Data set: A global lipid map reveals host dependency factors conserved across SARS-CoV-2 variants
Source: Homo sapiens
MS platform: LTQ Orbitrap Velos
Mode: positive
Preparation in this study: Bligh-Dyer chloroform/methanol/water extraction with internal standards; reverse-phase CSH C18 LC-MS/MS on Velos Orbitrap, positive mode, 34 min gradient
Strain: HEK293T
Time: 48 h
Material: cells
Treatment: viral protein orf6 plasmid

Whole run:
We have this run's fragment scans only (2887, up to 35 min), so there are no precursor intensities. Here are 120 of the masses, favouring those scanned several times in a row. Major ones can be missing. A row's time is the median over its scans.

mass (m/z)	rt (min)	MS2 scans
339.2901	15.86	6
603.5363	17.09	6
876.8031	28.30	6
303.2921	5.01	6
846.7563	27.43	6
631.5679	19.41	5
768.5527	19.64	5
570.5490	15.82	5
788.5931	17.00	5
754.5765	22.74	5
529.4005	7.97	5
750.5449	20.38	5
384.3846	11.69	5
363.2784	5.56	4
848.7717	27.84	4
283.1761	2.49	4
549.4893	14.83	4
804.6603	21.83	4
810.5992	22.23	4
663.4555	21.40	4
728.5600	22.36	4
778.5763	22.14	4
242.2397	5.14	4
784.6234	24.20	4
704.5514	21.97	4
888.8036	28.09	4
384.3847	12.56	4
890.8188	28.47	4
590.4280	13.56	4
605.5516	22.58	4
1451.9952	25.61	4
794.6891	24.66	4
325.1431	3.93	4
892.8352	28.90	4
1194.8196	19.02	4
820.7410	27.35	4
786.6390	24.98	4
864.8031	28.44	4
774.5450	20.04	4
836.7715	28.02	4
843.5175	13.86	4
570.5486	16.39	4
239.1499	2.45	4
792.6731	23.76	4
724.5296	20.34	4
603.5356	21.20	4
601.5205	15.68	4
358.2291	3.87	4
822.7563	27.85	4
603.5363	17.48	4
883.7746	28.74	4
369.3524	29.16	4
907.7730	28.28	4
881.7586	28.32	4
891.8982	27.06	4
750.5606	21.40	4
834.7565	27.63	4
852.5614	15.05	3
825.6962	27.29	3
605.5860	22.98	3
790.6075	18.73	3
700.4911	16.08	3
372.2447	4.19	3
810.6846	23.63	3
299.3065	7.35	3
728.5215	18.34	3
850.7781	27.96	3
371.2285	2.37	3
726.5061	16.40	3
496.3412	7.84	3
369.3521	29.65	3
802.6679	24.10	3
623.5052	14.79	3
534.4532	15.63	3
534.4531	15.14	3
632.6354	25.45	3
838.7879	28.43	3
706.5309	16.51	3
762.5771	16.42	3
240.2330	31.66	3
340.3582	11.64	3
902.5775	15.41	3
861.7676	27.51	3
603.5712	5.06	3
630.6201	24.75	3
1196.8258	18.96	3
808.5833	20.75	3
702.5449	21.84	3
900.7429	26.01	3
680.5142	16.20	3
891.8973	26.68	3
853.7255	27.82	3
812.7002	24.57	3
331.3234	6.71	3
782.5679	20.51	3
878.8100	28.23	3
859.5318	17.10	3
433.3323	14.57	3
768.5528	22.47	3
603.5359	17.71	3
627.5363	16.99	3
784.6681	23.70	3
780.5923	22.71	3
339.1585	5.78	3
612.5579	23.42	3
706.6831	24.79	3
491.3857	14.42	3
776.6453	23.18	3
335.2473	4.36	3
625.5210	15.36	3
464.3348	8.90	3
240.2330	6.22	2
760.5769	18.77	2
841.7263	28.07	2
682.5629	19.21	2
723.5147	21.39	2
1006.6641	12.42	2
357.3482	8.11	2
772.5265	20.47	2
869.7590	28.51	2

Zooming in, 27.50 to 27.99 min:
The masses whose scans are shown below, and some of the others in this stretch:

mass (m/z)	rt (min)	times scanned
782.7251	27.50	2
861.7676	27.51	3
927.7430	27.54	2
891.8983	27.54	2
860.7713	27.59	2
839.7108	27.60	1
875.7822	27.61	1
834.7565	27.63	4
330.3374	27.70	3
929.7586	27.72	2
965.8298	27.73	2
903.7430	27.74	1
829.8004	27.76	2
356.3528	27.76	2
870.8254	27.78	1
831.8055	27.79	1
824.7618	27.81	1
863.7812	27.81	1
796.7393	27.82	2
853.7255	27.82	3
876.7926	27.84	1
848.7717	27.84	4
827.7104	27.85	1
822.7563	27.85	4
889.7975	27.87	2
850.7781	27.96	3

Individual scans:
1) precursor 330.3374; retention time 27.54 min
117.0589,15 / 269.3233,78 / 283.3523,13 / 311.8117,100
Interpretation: Composition C20H44NO2+; not identified further. Some main peaks are unassigned, so the spectrum may be mixed.

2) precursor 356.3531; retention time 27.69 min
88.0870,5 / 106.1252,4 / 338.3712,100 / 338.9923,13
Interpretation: Composition C22H46NO2+; not identified further. Some main peaks are unassigned, so the spectrum may be mixed.

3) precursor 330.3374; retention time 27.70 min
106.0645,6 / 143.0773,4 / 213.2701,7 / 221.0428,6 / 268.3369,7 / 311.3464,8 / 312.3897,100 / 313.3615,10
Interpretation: Composition C20H44NO2+; not identified further. Some main peaks are unassigned, so the spectrum may be mixed.

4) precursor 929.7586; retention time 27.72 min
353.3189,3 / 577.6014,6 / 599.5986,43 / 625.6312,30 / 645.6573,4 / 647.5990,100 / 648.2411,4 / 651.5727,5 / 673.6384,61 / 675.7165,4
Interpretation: Ion formula probably C59H102NaO6+.

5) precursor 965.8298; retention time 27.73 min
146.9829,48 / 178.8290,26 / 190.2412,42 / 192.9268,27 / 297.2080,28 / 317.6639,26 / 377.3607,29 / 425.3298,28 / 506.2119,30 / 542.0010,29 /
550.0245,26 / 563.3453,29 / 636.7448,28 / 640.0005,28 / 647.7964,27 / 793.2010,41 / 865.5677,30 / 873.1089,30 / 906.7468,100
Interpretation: Ion formula probably C61H109N2O6+. Another ion of the same compound would help confirm this.

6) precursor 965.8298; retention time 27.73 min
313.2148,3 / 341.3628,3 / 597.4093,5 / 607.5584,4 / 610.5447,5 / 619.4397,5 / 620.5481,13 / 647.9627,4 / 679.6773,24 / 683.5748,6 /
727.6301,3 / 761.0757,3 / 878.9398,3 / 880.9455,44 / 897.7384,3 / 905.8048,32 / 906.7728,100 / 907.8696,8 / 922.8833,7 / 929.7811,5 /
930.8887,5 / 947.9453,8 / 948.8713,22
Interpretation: Ion formula probably C61H109N2O6+. Another ion of the same compound would help confirm this. (p = 0.63)

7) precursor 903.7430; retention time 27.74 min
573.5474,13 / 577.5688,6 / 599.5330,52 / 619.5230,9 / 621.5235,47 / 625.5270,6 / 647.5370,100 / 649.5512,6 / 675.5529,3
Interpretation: Ion formula probably C57H100NaO6+.

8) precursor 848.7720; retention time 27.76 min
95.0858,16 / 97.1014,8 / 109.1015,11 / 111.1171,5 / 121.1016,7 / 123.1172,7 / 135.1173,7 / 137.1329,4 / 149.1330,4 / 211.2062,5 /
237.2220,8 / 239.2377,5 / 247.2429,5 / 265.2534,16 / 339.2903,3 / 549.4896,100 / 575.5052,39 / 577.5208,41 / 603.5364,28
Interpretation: triacylglycerol; TG 50:2; C53H98O6; [M+NH4]+.

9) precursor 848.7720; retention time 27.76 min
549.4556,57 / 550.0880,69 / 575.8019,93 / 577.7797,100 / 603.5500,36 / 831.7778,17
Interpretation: Ion formula probably C53H102NO6+. Some main peaks are unassigned, so the spectrum may be mixed.

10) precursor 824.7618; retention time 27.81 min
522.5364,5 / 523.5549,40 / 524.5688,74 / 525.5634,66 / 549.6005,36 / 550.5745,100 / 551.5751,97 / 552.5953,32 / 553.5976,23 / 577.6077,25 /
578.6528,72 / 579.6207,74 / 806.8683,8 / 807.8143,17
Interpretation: Ion formula probably C51H100NO6+. The selected precursor is its M+2 isotope peak.

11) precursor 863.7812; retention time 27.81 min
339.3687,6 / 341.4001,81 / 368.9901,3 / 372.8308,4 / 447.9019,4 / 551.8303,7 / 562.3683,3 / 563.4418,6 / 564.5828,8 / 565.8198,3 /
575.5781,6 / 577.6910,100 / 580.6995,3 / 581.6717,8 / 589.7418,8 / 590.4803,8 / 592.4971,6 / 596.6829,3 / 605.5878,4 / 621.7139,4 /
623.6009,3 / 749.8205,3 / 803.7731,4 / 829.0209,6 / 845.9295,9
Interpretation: Ion formula probably C53H103N2O6+. Another ion of the same compound would help confirm this.

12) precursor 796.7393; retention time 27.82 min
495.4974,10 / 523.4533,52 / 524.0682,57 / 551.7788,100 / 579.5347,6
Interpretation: Ion formula probably C49H98NO6+. Some main peaks are unassigned, so the spectrum may be mixed.

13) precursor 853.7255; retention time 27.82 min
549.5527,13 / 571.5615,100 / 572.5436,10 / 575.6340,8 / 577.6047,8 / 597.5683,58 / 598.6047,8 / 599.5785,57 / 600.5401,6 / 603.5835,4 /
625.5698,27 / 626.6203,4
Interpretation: Elutes with scan 8, and the two masses fit one molecule, C53H98O6, as [M+NH4]+ there and [M+Na]+ here. The ion is then C53H98NaO6+.

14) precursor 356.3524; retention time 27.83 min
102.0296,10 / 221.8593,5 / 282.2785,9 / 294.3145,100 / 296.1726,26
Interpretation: Ion formula probably C22H46NO2+.

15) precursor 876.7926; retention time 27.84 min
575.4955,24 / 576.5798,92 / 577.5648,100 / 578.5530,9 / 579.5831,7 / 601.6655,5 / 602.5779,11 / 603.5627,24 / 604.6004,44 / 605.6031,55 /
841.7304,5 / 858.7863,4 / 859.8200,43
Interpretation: Ion formula probably C55H104NO6+. The selected precursor is its M+2 isotope peak.

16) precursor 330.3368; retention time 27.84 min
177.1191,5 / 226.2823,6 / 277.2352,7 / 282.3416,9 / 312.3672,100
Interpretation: Ion formula probably C20H44NO2+. Some main peaks are unassigned, so the spectrum may be mixed.

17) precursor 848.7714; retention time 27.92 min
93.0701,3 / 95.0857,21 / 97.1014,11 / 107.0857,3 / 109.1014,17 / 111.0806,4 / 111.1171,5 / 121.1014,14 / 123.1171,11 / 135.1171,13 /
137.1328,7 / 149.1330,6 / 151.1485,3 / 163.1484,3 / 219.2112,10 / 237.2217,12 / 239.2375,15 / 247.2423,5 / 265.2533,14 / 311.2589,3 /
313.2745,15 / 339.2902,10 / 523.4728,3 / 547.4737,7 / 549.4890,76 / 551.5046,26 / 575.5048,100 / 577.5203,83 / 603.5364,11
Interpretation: [M+NH4]+ of TG 50:2, C53H98O6 (rule-based lipid annotation). Sum composition; the individual chains are not resolved.

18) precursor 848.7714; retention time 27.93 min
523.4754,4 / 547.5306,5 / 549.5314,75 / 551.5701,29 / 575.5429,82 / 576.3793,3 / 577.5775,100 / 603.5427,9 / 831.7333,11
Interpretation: Ion formula probably C53H102NO6+.

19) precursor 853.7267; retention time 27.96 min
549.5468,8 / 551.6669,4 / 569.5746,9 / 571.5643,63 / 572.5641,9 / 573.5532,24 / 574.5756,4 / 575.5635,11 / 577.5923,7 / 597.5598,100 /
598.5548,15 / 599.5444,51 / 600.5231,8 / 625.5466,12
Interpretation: Elutes with scan 8, and the two masses fit one molecule, C53H98O6, as [M+NH4]+ there and [M+Na]+ here. The ion is then C53H98NaO6+.

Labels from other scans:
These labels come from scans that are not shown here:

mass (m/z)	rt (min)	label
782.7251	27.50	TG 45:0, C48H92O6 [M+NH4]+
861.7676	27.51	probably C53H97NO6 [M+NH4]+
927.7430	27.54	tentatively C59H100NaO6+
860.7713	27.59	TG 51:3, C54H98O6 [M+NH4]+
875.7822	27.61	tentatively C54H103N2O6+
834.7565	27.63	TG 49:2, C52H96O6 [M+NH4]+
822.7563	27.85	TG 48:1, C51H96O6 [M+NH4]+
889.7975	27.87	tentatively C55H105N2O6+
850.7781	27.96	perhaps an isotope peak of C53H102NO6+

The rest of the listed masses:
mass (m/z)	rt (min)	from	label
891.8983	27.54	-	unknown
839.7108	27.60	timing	probably [M+Na]+ of the molecule that gives 834.7565 (TG 49:2)
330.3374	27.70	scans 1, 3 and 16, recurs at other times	probably C20H44NO2+ (the spectrum may be mixed) (perhaps background, or a peak's tail)
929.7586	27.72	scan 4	tentatively C59H102NaO6+
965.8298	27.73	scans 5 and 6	tentatively C61H109N2O6+
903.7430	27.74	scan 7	tentatively C57H100NaO6+
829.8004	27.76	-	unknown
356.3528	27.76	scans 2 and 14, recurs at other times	probably C22H46NO2+ (the spectrum may be mixed) (perhaps background, or a peak's tail)
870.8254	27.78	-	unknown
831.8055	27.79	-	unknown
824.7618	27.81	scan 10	perhaps an isotope peak of C51H100NO6+
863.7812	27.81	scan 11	tentatively C53H103N2O6+
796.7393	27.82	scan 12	tentatively C49H98NO6+ (the spectrum may be mixed)
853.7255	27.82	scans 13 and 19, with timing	probably [M+Na]+ of the molecule that gives 848.7717 (TG 50:2)
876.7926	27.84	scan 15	perhaps an isotope peak of C55H104NO6+
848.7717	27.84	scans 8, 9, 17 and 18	TG 50:2, C53H98O6 [M+NH4]+
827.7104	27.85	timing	probably [M+Na]+ of the molecule that gives 822.7563 (TG 48:1)

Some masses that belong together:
- At 27.63 min, 2 masses probably come from one molecule, TG 49:2 (C52H96O6): 834.7565 [M+NH4]+ and 839.7108 [M+Na]+.
- At 27.84 min, 2 masses probably come from one molecule, TG 50:2 (C53H98O6): 848.7717 [M+NH4]+ and 853.7255 [M+Na]+.
- At 27.85 min, 2 masses probably come from one molecule, TG 48:1 (C51H96O6): 822.7563 [M+NH4]+ and 827.7104 [M+Na]+.